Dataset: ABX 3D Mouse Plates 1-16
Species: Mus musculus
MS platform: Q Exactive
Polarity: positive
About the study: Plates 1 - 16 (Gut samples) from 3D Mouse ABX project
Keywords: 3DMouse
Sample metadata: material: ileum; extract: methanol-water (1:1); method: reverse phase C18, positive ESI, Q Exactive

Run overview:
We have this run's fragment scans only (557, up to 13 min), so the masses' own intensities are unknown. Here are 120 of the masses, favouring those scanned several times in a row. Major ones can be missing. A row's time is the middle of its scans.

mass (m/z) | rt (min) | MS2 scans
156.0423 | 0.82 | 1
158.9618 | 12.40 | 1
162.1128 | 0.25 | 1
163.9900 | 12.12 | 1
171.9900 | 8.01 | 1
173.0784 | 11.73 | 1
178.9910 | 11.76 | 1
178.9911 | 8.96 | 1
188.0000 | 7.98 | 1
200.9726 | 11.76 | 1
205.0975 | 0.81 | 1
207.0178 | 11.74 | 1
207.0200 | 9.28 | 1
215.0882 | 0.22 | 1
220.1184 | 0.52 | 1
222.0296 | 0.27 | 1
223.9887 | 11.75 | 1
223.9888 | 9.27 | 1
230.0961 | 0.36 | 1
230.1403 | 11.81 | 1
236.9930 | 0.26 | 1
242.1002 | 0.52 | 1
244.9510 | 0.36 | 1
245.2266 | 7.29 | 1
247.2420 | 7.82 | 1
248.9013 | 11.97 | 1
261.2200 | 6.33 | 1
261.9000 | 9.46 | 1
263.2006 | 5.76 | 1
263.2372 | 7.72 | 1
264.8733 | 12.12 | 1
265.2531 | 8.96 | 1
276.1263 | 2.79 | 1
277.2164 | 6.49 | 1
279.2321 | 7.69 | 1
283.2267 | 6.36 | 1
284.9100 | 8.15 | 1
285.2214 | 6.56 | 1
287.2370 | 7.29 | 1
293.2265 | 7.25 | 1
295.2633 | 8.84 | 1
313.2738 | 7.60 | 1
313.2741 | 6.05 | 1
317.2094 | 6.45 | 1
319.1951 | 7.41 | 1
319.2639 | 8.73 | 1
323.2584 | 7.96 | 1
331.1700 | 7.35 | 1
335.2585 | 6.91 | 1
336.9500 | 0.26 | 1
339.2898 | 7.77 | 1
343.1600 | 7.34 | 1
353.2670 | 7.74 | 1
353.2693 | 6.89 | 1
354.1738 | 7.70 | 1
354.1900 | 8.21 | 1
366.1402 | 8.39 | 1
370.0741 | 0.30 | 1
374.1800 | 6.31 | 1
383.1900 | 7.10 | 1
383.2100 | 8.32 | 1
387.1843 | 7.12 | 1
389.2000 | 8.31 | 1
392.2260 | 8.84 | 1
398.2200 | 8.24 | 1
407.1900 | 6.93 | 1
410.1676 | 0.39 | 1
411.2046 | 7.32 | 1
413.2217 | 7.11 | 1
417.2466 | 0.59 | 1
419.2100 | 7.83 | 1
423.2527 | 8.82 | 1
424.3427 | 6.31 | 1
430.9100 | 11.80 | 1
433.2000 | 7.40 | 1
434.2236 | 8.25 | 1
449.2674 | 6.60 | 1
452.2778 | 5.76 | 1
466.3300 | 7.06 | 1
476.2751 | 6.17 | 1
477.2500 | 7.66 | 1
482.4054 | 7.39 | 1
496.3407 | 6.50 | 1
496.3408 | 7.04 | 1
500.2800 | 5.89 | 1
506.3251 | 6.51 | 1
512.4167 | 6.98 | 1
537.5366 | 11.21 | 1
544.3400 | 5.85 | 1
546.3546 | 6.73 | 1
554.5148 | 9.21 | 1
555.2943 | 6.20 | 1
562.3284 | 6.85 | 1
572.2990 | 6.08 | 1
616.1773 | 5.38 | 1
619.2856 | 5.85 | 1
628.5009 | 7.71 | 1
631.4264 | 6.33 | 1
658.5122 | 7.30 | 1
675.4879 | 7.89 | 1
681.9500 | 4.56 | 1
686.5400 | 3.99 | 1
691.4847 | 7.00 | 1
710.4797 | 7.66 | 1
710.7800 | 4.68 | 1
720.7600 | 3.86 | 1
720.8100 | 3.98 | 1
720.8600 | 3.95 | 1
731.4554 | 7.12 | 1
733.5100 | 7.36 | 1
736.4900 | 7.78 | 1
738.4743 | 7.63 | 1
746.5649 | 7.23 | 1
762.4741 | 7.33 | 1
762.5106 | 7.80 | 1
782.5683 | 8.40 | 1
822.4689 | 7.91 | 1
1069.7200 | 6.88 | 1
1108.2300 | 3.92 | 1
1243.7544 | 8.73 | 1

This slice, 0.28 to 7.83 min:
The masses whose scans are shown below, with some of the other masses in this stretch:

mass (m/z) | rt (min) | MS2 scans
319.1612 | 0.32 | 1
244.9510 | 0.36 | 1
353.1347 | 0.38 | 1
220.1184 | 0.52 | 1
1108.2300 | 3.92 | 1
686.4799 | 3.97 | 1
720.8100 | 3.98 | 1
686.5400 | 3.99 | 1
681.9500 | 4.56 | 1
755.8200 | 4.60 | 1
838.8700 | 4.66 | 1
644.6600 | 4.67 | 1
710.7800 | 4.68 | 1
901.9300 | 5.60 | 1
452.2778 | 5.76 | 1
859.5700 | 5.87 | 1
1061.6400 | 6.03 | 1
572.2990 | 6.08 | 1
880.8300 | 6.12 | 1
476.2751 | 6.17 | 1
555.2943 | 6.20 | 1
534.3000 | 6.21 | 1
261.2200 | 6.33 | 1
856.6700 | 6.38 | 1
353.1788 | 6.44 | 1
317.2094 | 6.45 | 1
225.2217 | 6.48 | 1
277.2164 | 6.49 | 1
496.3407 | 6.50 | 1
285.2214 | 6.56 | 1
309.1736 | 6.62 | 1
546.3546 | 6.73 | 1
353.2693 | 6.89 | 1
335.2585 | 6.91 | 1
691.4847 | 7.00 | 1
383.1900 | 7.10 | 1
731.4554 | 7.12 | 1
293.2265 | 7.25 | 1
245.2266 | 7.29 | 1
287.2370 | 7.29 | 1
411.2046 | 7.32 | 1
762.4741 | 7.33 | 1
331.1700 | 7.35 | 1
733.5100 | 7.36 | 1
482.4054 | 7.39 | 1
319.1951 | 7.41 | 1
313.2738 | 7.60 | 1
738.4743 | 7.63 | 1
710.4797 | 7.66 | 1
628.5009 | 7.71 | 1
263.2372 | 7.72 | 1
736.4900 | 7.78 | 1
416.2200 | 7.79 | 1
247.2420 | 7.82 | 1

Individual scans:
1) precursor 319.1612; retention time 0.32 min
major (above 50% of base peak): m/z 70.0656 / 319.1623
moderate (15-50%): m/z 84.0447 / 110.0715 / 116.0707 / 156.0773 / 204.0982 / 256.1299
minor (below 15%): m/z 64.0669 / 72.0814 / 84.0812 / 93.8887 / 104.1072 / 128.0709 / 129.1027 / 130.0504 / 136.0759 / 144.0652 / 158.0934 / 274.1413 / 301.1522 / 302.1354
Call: Ion C12H23N4O6+, likely [M+H]+ of C12H22N4O6; structure open. Class: Carboxylic acids and derivatives.
Candidates for C12H22N4O6 [M+H]+, with the chance of each: N=C(NCCCC(N)C(=O)O)NC(CCCC(=O)O)C(=O)O (6%); Imidazolone A, NC(CCCN=C1NC(=O)C(CC(O)C(O)CO)N1)C(=O)O (4%); other (90%)
Peaks: 70.0656 C4H8N+; 72.0814 C4H10N+; 84.0447 C4H6NO+; 84.0812 C5H10N+; 104.1072 C5H14NO+; 110.0715 C5H8N3+; 116.0707 C5H10NO2+; 128.0709 C6H10NO2+ (C6H13N3O4 lost); 129.1027 C6H13N2O+ (C6H10N2O5 lost); 130.0504 C5H8NO3+ (C7H15N3O3 lost); 136.0759 C8H10NO+ (C4H13N3O5 lost); 144.0652 C6H10NO3+ (C6H13N3O3 lost); 156.0773 C6H10N3O2+ (C6H13NO4 lost); 158.0934 C6H12N3O2+ (C6H11NO4 lost); 204.0982 C7H14N3O4+ (C5H9NO2 lost); 256.1299 C11H18N3O4+ (CH5NO2 lost); 274.1413 C11H20N3O5+ (CH3NO lost); 301.1522 C12H21N4O5+ (H2O lost); 302.1354 C12H20N3O6+ (NH3 lost); 319.1623 C12H23N4O6+ precursor

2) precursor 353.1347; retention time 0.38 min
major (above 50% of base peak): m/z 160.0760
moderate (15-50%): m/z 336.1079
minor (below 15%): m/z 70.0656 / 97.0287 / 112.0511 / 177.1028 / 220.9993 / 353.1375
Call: Composition C16H21N2O7+; not identified further.
Peaks: 97.0287 C5H5O2+; 160.0760 C10H10NO+ (C6H11NO6 lost); 177.1028 C10H13N2O+ (C6H8O6 lost); 336.1079 C16H18NO7+ (NH3 lost); 353.1375 C16H21N2O7+ precursor

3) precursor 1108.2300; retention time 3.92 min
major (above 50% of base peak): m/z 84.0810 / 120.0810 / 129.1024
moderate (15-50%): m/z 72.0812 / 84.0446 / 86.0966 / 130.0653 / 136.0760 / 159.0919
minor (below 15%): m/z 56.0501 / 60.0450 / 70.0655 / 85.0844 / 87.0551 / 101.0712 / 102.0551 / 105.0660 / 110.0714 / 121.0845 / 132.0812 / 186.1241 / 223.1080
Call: Low-mass fragments fit 159.0919 C10H11N2+, 136.0760 C8H10NO+, 132.0812 C9H10N+, 130.0653 C9H8N+, 129.1024 C6H13N2O+, 120.0810 C8H10N+, 110.0714 C5H8N3+, 105.0660 C3H9N2O2+, 102.0551 C4H8NO2+, 101.0712 C4H9N2O+, 87.0551 C3H7N2O+, 86.0966 C5H12N+, 84.0810 C5H10N+, 84.0446 C4H6NO+, 72.0812 C4H10N+, 70.0655 C4H8N+, 60.0450 C2H6NO+, 56.0501 C3H6N+.

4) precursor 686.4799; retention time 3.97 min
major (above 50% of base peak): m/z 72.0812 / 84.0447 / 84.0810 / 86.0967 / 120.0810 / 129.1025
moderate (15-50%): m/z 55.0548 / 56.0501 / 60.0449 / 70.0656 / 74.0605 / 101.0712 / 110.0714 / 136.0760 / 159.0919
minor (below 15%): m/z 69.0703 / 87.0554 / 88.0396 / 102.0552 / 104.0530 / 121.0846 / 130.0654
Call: Low-mass fragments fit 159.0919 C10H11N2+, 136.0760 C8H10NO+, 130.0654 C9H8N+, 129.1025 C6H13N2O+, 120.0810 C8H10N+, 110.0714 C5H8N3+, 102.0552 C4H8NO2+, 101.0712 C4H9N2O+, 88.0396 C3H6NO2+, 87.0554 C3H7N2O+, 86.0967 C5H12N+, 84.0810 C5H10N+, 84.0447 C4H6NO+, 74.0605 C3H8NO+, 72.0812 C4H10N+, 70.0656 C4H8N+, 69.0703 C5H9+, 60.0449 C2H6NO+, 56.0501 C3H6N+, 55.0548 C4H7+.

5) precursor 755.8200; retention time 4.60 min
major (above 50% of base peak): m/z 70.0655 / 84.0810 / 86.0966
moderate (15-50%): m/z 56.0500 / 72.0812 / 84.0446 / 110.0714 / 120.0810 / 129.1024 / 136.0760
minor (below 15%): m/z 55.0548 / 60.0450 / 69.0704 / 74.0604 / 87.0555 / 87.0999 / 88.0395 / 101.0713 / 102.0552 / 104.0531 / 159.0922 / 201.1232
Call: Low-mass fragments fit 159.0922 C10H11N2+, 136.0760 C8H10NO+, 129.1024 C6H13N2O+, 120.0810 C8H10N+, 110.0714 C5H8N3+, 102.0552 C4H8NO2+, 101.0713 C4H9N2O+, 88.0395 C3H6NO2+, 87.0555 C3H7N2O+, 86.0966 C5H12N+, 84.0810 C5H10N+, 84.0446 C4H6NO+, 74.0604 C3H8NO+, 72.0812 C4H10N+, 70.0655 C4H8N+, 69.0704 C5H9+, 60.0450 C2H6NO+, 56.0500 C3H6N+, 55.0548 C4H7+.

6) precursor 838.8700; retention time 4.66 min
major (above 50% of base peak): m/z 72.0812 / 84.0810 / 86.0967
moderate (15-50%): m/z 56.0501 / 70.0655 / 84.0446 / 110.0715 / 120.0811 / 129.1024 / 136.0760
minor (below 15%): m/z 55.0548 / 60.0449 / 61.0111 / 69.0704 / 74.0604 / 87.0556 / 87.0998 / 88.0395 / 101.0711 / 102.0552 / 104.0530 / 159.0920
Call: Low-mass fragments fit 159.0920 C10H11N2+, 136.0760 C8H10NO+, 129.1024 C6H13N2O+, 120.0811 C8H10N+, 110.0715 C5H8N3+, 102.0552 C4H8NO2+, 101.0711 C4H9N2O+, 88.0395 C3H6NO2+, 87.0556 C3H7N2O+, 86.0967 C5H12N+, 84.0810 C5H10N+, 84.0446 C4H6NO+, 74.0604 C3H8NO+, 72.0812 C4H10N+, 70.0655 C4H8N+, 69.0704 C5H9+, 60.0449 C2H6NO+, 56.0501 C3H6N+, 55.0548 C4H7+.

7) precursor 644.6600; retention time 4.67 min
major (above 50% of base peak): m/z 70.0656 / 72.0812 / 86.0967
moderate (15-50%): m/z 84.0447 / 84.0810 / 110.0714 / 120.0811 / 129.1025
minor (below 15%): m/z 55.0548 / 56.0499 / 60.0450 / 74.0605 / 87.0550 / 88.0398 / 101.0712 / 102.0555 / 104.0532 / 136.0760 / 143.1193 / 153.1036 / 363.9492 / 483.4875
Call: Low-mass fragments fit 136.0760 C8H10NO+, 129.1025 C6H13N2O+, 120.0811 C8H10N+, 110.0714 C5H8N3+, 102.0555 C4H8NO2+, 86.0967 C5H12N+, 84.0810 C5H10N+, 84.0447 C4H6NO+, 74.0605 C3H8NO+, 72.0812 C4H10N+, 70.0656 C4H8N+, 60.0450 C2H6NO+, 55.0548 C4H7+.

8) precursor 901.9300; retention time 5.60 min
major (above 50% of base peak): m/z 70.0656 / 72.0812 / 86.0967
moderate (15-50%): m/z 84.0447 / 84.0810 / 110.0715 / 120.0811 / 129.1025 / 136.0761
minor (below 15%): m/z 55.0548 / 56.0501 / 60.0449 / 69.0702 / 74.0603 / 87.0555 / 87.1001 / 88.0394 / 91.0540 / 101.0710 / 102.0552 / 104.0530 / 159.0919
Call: Low-mass fragments fit 159.0919 C10H11N2+, 136.0761 C8H10NO+, 129.1025 C6H13N2O+, 120.0811 C8H10N+, 110.0715 C5H8N3+, 102.0552 C4H8NO2+, 101.0710 C4H9N2O+, 86.0967 C5H12N+, 84.0810 C5H10N+, 84.0447 C4H6NO+, 74.0603 C3H8NO+, 72.0812 C4H10N+, 70.0656 C4H8N+, 69.0702 C5H9+, 56.0501 C3H6N+, 55.0548 C4H7+.

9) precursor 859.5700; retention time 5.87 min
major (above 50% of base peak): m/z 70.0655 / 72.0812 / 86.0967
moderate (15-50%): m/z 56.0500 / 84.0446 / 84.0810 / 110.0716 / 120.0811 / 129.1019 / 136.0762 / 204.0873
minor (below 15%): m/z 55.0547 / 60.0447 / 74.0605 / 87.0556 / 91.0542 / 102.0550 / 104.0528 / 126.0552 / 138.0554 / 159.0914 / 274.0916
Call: Low-mass fragments fit 138.0554 C7H8NO2+, 136.0762 C8H10NO+, 126.0552 C6H8NO2+, 120.0811 C8H10N+, 110.0716 C5H8N3+, 102.0550 C4H8NO2+, 91.0542 C7H7+, 87.0556 C3H7N2O+, 86.0967 C5H12N+, 84.0810 C5H10N+, 84.0446 C4H6NO+, 74.0605 C3H8NO+, 72.0812 C4H10N+, 70.0655 C4H8N+, 60.0447 C2H6NO+, 56.0500 C3H6N+, 55.0547 C4H7+.

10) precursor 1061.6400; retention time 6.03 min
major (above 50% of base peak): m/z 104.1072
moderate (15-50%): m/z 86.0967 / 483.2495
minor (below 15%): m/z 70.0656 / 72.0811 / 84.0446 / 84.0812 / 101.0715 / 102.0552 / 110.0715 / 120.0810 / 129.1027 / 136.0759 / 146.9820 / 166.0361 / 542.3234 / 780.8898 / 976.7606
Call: Low-mass fragments fit 129.1027 C6H13N2O+, 120.0810 C8H10N+, 104.1072 C5H14NO+, 86.0967 C5H12N+, 84.0812 C5H10N+, 84.0446 C4H6NO+, 72.0811 C4H10N+, 70.0656 C4H8N+.

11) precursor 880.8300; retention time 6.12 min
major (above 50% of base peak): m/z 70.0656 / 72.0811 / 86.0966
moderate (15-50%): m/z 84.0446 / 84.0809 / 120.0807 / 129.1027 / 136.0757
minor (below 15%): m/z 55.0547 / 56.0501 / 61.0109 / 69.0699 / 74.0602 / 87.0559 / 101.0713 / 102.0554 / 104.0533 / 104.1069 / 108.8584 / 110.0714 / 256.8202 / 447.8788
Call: Low-mass fragments fit 136.0757 C8H10NO+, 129.1027 C6H13N2O+, 120.0807 C8H10N+, 110.0714 C5H8N3+, 104.1069 C5H14NO+, 102.0554 C4H8NO2+, 101.0713 C4H9N2O+, 87.0559 C3H7N2O+, 86.0966 C5H12N+, 84.0809 C5H10N+, 84.0446 C4H6NO+, 74.0602 C3H8NO+, 72.0811 C4H10N+, 70.0656 C4H8N+, 69.0699 C5H9+, 56.0501 C3H6N+, 55.0547 C4H7+.

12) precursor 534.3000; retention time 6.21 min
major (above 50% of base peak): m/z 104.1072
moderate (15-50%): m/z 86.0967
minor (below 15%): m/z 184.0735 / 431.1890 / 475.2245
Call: Formula only (level 4): C24H50NO6PS, [M+Na]+.
Peaks: 86.0967 C5H12N+; 104.1072 C5H14NO+

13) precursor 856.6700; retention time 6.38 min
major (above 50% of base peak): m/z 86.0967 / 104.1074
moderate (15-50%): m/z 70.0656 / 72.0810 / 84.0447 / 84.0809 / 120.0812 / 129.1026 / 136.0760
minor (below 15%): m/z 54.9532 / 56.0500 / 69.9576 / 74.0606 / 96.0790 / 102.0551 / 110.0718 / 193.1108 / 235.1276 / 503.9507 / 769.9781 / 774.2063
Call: Low-mass fragments fit 136.0760 C8H10NO+, 129.1026 C6H13N2O+, 120.0812 C8H10N+, 110.0718 C5H8N3+, 104.1074 C5H14NO+, 102.0551 C4H8NO2+, 86.0967 C5H12N+, 84.0809 C5H10N+, 84.0447 C4H6NO+, 74.0606 C3H8NO+, 72.0810 C4H10N+, 70.0656 C4H8N+, 56.0500 C3H6N+.

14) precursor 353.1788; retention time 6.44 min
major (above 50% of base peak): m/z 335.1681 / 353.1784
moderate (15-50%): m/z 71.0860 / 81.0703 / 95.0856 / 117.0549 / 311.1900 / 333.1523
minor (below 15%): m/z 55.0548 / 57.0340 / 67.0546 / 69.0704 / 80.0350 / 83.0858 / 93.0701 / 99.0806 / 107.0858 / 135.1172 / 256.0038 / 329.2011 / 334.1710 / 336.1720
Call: The ion is best explained as C19H29O4S+.
Peaks: 55.0548 C4H7+; 57.0340 C3H5O+; 67.0546 C5H7+; 69.0704 C5H9+; 71.0860 C5H11+; 81.0703 C6H9+; 83.0858 C6H11+; 93.0701 C7H9+; 95.0856 C7H11+; 99.0806 C6H11O+; 107.0858 C8H11+; 117.0549 C5H9O3+; 135.1172 C10H15+; 335.1681 C19H27O3S+ (H2O lost); 353.1784 C19H29O4S+ precursor

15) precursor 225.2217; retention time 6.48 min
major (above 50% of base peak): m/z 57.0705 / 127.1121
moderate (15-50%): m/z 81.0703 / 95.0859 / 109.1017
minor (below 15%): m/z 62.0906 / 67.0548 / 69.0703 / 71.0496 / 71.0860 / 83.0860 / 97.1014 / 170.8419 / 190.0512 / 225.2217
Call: Composition C15H29O+; not identified further.
Peaks: 57.0705 C4H9+ (C11H20O lost); 67.0548 C5H7+ (C10H22O lost); 69.0703 C5H9+ (C10H20O lost); 71.0496 C4H7O+ (C11H22 lost); 71.0860 C5H11+ (C10H18O lost); 81.0703 C6H9+ (C9H20O lost); 83.0860 C6H11+ (C9H18O lost); 95.0859 C7H11+ (C8H18O lost); 97.1014 C7H13+ (C8H16O lost); 109.1017 C8H13+ (C7H16O lost); 127.1121 C8H15O+ (C7H14 lost); 225.2217 C15H29O+ precursor

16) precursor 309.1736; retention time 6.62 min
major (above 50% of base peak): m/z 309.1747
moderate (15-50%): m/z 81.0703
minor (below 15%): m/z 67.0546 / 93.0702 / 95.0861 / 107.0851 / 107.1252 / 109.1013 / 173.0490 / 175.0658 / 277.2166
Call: Low-mass fragments fit 109.1013 C8H13+, 95.0861 C7H11+, 93.0702 C7H9+, 81.0703 C6H9+, 67.0546 C5H7+. Ranked ion formulas (unconfirmed): C15H25N4OS+, score 0.09.

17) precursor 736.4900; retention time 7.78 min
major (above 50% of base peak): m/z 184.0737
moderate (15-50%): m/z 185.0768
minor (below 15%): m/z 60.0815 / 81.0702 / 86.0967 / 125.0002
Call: Composition C41H71NO8P+; not identified further.
Peaks: 86.0967 C5H12N+; 184.0737 C5H15NO4P+

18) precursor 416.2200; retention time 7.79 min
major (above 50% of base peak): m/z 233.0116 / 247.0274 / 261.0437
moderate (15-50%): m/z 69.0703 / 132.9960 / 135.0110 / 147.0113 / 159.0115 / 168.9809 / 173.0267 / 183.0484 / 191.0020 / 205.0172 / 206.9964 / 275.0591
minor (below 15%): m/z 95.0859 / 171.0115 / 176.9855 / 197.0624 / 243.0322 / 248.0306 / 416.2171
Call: Low-mass fragments fit 95.0859 C7H11+, 69.0703 C5H9+.

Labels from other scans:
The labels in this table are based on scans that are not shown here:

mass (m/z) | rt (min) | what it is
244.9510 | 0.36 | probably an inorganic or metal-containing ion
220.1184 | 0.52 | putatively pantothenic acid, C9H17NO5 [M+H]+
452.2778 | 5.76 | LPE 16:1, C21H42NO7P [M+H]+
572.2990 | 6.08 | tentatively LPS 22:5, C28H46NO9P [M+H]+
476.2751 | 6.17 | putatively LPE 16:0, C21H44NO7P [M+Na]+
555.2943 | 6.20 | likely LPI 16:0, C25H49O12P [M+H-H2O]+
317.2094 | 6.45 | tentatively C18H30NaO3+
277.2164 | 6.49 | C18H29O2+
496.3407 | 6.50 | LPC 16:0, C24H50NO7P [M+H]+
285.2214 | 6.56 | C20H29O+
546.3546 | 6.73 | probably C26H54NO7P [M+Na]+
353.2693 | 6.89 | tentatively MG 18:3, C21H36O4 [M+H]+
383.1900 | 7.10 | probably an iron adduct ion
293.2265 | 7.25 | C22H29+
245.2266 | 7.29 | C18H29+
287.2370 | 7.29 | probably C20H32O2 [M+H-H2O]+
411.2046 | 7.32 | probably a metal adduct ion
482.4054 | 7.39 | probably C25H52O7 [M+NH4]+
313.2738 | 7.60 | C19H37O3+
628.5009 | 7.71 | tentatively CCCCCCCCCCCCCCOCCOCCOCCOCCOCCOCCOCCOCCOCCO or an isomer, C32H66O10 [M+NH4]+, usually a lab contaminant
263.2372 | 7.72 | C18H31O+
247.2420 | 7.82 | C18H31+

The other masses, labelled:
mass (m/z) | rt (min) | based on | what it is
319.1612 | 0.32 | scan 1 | probably C12H22N4O6 [M+H]+
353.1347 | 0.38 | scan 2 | C16H21N2O7+
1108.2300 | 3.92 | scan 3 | not assigned
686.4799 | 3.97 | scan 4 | not assigned
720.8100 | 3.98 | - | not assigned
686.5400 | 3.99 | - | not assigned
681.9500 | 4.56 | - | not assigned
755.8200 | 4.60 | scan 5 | not assigned
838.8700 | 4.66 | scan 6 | not assigned
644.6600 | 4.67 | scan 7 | not assigned
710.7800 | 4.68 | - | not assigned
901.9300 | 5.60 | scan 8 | not assigned
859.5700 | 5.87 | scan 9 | not assigned
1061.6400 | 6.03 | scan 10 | not assigned
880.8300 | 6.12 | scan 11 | not assigned
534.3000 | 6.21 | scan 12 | probably C24H50NO6PS [M+Na]+
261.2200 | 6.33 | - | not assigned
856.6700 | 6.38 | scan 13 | not assigned
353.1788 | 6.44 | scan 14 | C19H29O4S+
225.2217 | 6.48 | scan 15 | C15H29O+
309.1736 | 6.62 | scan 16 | not assigned
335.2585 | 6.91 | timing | probably [M+H-H2O]+ of the molecule that gives 353.2693 (tentatively MG 18:3)
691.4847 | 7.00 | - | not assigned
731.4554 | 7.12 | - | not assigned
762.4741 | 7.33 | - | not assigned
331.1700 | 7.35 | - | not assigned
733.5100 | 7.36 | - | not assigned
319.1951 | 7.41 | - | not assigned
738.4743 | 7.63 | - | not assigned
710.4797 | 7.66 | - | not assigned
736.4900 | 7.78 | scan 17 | C41H71NO8P+
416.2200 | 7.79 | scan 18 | not assigned

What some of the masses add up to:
- At 6.89 min, 2 masses probably come from one molecule, tentatively MG 18:3 (C21H36O4): 353.2693 [M+H]+ and 335.2585 [M+H-H2O]+.